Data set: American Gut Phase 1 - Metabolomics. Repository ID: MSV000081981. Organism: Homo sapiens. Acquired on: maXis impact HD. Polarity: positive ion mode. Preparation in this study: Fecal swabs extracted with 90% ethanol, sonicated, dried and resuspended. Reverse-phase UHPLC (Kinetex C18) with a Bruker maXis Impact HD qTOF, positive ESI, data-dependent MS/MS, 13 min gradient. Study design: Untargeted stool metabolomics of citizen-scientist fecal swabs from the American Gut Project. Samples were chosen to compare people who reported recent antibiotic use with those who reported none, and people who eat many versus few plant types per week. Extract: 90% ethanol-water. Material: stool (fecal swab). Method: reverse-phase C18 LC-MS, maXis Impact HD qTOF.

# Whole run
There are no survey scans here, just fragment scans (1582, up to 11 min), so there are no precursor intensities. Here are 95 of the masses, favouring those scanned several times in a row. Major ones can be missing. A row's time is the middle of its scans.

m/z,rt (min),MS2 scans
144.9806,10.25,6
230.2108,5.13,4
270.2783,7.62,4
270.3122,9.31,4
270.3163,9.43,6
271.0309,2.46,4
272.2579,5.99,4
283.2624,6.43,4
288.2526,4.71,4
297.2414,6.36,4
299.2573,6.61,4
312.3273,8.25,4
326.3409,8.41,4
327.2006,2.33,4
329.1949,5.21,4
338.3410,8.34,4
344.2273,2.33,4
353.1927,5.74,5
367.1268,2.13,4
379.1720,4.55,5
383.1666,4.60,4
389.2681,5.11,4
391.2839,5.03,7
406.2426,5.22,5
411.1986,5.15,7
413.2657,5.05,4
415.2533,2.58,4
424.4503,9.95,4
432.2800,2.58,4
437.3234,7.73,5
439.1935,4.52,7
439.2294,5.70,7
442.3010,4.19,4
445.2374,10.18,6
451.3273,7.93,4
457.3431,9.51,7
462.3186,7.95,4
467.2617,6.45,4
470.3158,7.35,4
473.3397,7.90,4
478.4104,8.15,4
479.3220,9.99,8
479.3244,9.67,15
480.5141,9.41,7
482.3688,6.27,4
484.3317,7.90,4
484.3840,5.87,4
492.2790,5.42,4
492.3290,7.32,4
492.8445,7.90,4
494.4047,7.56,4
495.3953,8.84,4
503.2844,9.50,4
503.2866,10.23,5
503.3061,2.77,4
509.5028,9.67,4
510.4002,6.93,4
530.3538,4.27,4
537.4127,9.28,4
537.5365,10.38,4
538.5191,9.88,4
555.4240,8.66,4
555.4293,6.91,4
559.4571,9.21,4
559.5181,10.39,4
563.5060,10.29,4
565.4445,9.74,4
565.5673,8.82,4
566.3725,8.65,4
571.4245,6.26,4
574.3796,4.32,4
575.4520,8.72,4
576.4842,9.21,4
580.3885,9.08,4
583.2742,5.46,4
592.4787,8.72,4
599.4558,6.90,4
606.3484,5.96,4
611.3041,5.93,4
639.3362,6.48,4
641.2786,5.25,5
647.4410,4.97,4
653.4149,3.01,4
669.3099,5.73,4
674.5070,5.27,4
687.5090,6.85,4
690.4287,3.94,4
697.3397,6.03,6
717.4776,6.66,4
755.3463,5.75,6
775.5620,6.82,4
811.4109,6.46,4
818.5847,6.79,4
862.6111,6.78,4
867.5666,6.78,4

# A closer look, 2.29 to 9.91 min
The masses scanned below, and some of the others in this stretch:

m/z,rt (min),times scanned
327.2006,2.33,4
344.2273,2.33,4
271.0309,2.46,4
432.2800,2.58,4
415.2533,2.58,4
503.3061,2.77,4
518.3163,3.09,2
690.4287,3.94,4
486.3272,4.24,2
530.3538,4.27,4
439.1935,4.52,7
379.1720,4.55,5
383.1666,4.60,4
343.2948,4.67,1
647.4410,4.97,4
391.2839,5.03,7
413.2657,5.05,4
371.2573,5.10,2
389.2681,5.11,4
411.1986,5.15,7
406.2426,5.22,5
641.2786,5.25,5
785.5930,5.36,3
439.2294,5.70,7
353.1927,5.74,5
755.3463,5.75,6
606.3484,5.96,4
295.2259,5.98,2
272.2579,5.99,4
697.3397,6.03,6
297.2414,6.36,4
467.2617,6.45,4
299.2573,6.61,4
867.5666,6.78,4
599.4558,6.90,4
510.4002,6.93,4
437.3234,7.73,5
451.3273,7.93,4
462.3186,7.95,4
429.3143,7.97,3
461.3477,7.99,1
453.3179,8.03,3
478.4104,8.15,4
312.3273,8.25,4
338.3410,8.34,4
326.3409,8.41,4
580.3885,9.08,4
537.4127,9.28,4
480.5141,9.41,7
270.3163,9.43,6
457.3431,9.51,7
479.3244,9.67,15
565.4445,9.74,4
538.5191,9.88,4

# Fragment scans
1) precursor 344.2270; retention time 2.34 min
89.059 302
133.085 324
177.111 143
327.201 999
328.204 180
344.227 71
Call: heptaethylene glycol, OCCOCCOCCOCCOCCOCCOCCO; C14H30O8, [M+NH4]+. No standard was run. Likely class: Organooxygen compounds.
Assigned peaks: 344.227 precursor; 327.201 C14H31O8+; 133.085 C6H13O3+ from *CCOCCOCCO; 89.059 C4H9O2+ from *CCOCCO
Chance of each structure for C14H30O8 [M+NH4]+: heptaethylene glycol, OCCOCCOCCOCCOCCOCCOCCO: 0.97; not listed: 0.03

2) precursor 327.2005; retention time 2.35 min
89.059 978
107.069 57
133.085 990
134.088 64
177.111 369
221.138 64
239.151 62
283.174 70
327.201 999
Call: Elutes with scan 1, and the two masses fit one molecule, C14H30O8, as [M+NH4]+ there and [M+H]+ here. heptaethylene glycol, OCCOCCOCCOCCOCCOCCOCCO; C14H30O8, [M+H]+. No standard was run. Likely class: Organooxygen compounds.
Assigned peaks: 327.201 precursor; 283.174 C12H27O7+; 221.138 C10H21O5+ from *CCOCCOCCOCCOCCO; 133.085 C6H13O3+ from *CCOCCOCCO; 89.059 C4H9O2+ from *CCOCCO
Chance of each structure for C14H30O8 [M+H]+: heptaethylene glycol, OCCOCCOCCOCCOCCOCCOCCO: 0.96; not listed: 0.04

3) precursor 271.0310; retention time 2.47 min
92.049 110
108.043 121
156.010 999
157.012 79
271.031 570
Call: C9H10N4O2S2, seen as [M+H]+. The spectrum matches sulfamethizole, Cc1nnc(NS(=O)(=O)c2ccc(N)cc2)s1 (MSI level 2). Class: Benzenoids / Benzene and substituted derivatives.
Assigned peaks: 271.031 precursor; 156.010 C6H6NO2S+ from *S(=O)(=O)c1ccc(N)cc1; 108.043 C6H6NO+; 92.049 C6H6N+ from *c1ccc(N)cc1

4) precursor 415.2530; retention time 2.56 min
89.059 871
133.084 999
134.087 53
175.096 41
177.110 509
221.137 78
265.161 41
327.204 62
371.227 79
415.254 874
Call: Putatively Nonaethylene glycol (C18H38O10, [M+H]+): OCCOCCOCCOCCOCCOCCOCCOCCOCCO Stereochemistry is not determined.
Assigned peaks: 415.254 precursor; 371.227 C16H35O9+; 221.137 C10H21O5+ from *CCOCCOCCOCCOCCO; 175.096 C8H15O4+; 89.059 C4H9O2+ from *CCOCCO

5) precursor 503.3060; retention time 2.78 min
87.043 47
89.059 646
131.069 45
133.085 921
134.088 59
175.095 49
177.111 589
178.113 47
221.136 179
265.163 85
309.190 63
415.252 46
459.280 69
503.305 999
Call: [M+H]+ of undecaethylene glycol (C22H46O12); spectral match. OCCOCCOCCOCCOCCOCCOCCOCCOCCOCCOCCO. Belongs to Organic oxygen compounds > Organooxygen compounds.
Assigned peaks: 503.305 precursor; 265.163 C12H25O6+ from *CCOCCOCCOCCOCCOCCO; 175.095 C8H15O4+; 133.085 C6H13O3+ from *CCOCCOCCO; 131.069 C6H11O3+; 89.059 C4H9O2+ from *CCOCCO; 87.043 C4H7O2+

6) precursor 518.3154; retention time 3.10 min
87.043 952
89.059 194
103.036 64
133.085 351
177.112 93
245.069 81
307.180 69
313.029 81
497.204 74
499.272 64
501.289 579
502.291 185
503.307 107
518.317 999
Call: Likely formula C22H44O12 ([M+NH4]+, ion C22H48NO12+).
Assigned peaks: 518.317 precursor; 501.289 C22H45O12+; 133.085 C6H13O3+; 89.059 C4H9O2+; 87.043 C4H7O2+
Chance of each structure for C22H44O12 [M+NH4]+: CC(=O)OCCOCCOCCOCCOCCOCCOCCOCCOCCOCCO (in silico): 0.11; COC(=O)CCOCCOCCOCCOCCOCCOCCOCCOCCOCCO: 0.08; not listed: 0.81

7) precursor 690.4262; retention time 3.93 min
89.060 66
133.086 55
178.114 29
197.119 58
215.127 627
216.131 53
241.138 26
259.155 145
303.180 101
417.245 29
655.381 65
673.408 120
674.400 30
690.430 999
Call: Likely formula C31H60O15 ([M+NH4]+, ion C31H64NO15+).
Assigned peaks: 690.430 precursor; 303.180 C15H27O6+; 259.155 C13H23O5+; 215.127 C11H19O4+; 133.086 C6H13O3+; 89.060 C4H9O2+
Chance of each structure for C31H60O15 [M+NH4]+: O=C(O)CCCCCCCC(=O)OCCOCCOCCOCCOCCOCCOCCOCCOCCOCCOCCO (in silico): 0.19; not listed: 0.81

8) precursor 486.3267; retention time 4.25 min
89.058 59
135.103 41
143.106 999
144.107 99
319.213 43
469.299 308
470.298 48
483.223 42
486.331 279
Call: Likely formula C22H44O10 ([M+NH4]+, ion C22H48NO10+).
Assigned peaks: 486.331 precursor; 470.298 C21H44NO10+; 469.299 C22H45O10+; 143.106 C8H15O2+
Chance of each structure for C22H44O10 [M+NH4]+: CCCCCC(=O)OCCOCCOCCOCCOCCOCCOCCOCCO: 0.45; not listed: 0.55

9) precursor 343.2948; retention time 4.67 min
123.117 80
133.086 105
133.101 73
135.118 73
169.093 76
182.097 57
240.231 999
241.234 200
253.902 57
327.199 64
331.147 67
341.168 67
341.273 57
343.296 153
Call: Composition C19H39N2O3+; not identified further. Likely class: Carboxylic acids and derivatives.
Assigned peaks: 343.296 precursor; 240.231 C15H30NO+; 135.118 C10H15+; 133.101 C10H13+; 123.117 C9H15+

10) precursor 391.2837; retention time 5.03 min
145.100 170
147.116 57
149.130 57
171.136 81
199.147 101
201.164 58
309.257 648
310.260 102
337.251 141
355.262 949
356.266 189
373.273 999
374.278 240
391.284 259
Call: C24H38O4, [M+H]+: 12-Ketolithocholic acid or an isomer (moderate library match). CC(CCC(=O)O)C1CCC2C3CCC4CC(O)CCC4(C)C3CC(=O)C12C.
Assigned peaks: 391.284 precursor; 373.273 C24H37O3+; 355.262 C24H35O2+; 337.251 C24H33O+; 309.257 C23H33+; 201.164 C15H21+; 199.147 C15H19+

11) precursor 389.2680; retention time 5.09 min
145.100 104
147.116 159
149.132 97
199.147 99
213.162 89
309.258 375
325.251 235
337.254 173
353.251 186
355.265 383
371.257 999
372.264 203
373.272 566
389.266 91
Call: Composition C24H37O4+; not identified further. Likely class: Steroids and steroid derivatives.
Assigned peaks: 389.266 precursor; 372.264 C24H36O3+•; 371.257 C24H35O3+; 325.251 C23H33O+; 309.258 C23H33+; 213.162 C16H21+; 199.147 C15H19+; 149.132 C11H17+; 147.116 C11H15+; 145.100 C11H13+
Chance of each structure for C24H36O4 [M+H]+: 3,12-Diketocholanic acid, CC(CCC(=O)O)C1CCC2C3CCC4CC(=O)CCC4(C)C3CC(=O)C12C: 0.20; not listed: 0.80

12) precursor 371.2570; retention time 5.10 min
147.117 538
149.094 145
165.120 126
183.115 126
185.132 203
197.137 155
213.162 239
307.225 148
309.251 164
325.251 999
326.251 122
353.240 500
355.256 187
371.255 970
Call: Composition C24H35O3+; not identified further.
Assigned peaks: 371.255 precursor; 325.251 C23H33O+; 307.225 C19H31O3+; 213.162 C16H21+; 185.132 C14H17+; 147.117 C11H15+

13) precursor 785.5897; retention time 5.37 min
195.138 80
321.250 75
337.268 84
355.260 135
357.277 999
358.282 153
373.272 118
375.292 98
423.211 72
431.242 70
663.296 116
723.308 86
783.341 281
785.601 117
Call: Composition C48H81O8+; not identified further.
Assigned peaks: 431.242 C25H35O6+; 373.272 C24H37O3+; 357.277 C24H37O2+; 355.260 C24H35O2+; 195.138 C12H19O2+

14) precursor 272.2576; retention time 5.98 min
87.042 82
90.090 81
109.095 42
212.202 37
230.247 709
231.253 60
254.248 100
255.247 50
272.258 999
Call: Composition C16H34NO2+; not identified further.
Assigned peaks: 272.258 precursor; 254.248 C16H32NO+; 230.247 C14H32NO+; 212.202 C13H26NO+
Chance of each structure for C16H33NO2 [M+H]+: N-dodecyl-N-(2-hydroxyethyl)acetamide, CCCCCCCCCCCCN(CCO)C(C)=O: 0.28; not listed: 0.72

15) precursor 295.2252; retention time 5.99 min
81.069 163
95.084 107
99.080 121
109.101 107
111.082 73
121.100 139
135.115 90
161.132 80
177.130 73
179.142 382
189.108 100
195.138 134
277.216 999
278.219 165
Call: Tentative: FA 18:3;O (C18H30O3, [M+H]+).
Assigned peaks: 277.216 C18H29O2+; 195.138 C12H19O2+; 179.142 C12H19O+; 161.132 C12H17+; 121.100 C9H13+; 109.101 C8H13+; 99.080 C6H11O+; 81.069 C6H9+

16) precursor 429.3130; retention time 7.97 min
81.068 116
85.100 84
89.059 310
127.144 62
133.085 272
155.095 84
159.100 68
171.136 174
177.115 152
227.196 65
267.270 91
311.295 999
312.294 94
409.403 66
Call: Tentative composition C26H41N2O3+. This scan alone may not settle the call.

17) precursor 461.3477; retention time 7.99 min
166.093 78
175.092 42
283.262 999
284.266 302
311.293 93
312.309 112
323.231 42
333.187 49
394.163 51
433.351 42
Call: Tentative composition C25H49O7+. This scan alone may not settle the call.
Assigned peaks: 433.351 C24H49O6+; 311.293 C20H39O2+; 283.262 C18H35O2+
Chance of each structure for C25H48O7 [M+H]+: CCCCCCCCCCCCCCCCCC(=O)OCC1OC(OC)C(O)C(O)C1O: 0.11; CCCCCCCCCCCCCCCC(=O)OCCOCCOCCOCC(=O)OC: 0.07; CCCCCCCCCCCCCCCC(=O)OCCOCCOCCOCCC(=O)O: 0.06; not listed: 0.76

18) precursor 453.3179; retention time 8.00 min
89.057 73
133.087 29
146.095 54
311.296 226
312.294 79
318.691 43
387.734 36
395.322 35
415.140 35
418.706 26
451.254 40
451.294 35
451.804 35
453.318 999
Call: Tentative composition C26H45O6+. This scan alone may not settle the call.

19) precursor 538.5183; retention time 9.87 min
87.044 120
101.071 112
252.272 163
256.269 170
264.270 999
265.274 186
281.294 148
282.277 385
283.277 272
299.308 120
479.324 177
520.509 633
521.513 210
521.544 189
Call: Cer 18:1;O2/16:0, C34H67NO3, [M+H]+; ceramide by its class-specific fragments.
Assigned peaks: 520.509 C34H66NO2+; 282.277 C18H36NO+; 87.044 C4H7O2+

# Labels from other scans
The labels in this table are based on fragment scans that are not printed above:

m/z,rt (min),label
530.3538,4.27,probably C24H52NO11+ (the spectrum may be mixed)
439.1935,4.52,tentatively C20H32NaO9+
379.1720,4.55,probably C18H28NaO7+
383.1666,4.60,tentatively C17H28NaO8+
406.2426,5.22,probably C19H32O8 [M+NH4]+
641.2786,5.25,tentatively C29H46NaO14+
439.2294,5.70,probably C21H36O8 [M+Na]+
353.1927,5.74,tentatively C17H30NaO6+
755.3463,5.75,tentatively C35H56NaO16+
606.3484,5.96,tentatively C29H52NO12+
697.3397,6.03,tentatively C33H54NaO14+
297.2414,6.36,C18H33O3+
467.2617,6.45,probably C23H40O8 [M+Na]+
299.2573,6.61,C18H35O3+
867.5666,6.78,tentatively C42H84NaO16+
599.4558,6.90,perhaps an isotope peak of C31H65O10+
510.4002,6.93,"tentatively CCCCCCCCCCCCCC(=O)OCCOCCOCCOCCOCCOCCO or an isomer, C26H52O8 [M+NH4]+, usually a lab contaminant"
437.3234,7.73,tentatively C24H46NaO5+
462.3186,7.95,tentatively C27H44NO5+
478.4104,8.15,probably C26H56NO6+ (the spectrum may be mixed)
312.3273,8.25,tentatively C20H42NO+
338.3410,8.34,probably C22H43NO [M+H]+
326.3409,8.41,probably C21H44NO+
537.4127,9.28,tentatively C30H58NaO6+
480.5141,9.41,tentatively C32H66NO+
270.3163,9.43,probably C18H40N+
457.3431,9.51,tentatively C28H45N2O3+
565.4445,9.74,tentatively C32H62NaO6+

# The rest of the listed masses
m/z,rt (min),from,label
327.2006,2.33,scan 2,"heptaethylene glycol, C14H30O8 [M+H]+, usually a lab contaminant"
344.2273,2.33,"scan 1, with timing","probably [M+NH4]+ of the molecule that gives 327.2006 (heptaethylene glycol), usually a lab contaminant"
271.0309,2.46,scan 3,"putatively sulfamethizole, C9H10N4O2S2 [M+H]+, often an added standard"
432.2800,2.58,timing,"probably [M+NH4]+ of the molecule that gives 415.2533 (putatively Nonaethylene glycol), usually a lab contaminant"
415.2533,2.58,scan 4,"putatively Nonaethylene glycol, C18H38O10 [M+H]+, usually a lab contaminant"
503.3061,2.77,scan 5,"putatively undecaethylene glycol, C22H46O12 [M+H]+, usually a lab contaminant"
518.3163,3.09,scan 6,probably C22H44O12 [M+NH4]+
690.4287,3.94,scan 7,probably C31H60O15 [M+NH4]+
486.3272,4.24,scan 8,probably C22H44O10 [M+NH4]+
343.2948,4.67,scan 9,C19H39N2O3+
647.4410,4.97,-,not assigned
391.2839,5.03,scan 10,"tentatively 12-Ketolithocholic acid or an isomer, C24H38O4 [M+H]+"
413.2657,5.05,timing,probably [M+Na]+ of the molecule that gives 391.2839 (tentatively 12-Ketolithocholic acid or an isomer)
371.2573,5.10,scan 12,C24H35O3+
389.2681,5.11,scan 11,C24H37O4+
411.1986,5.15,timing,probably [M+Na]+ of the molecule that gives 406.2426 (C19H32O8)
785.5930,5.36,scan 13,C48H81O8+
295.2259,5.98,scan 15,"tentatively FA 18:3;O or an isomer, C18H30O3 [M+H]+"
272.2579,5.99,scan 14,C16H34NO2+
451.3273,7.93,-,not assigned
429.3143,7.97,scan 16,tentatively C26H41N2O3+
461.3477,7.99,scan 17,tentatively C25H49O7+
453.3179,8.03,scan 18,tentatively C26H45O6+
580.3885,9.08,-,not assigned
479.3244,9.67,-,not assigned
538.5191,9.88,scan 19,"Cer 18:1;O2/16:0, C34H67NO3 [M+H]+"

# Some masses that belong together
- At 2.33 min, 2 masses probably come from one molecule, heptaethylene glycol (C14H30O8), usually a lab contaminant: 327.2006 [M+H]+ and 344.2273 [M+NH4]+.
- At 2.58 min, 2 masses probably come from one molecule, putatively Nonaethylene glycol (C18H38O10), usually a lab contaminant: 415.2533 [M+H]+ and 432.2800 [M+NH4]+.
- At 5.03 min, 2 masses probably come from one molecule, tentatively 12-Ketolithocholic acid or an isomer (C24H38O4): 391.2839 [M+H]+ and 413.2657 [M+Na]+.
- At 5.22 min, 2 masses probably come from one molecule, C19H32O8: 406.2426 [M+NH4]+ and 411.1986 [M+Na]+.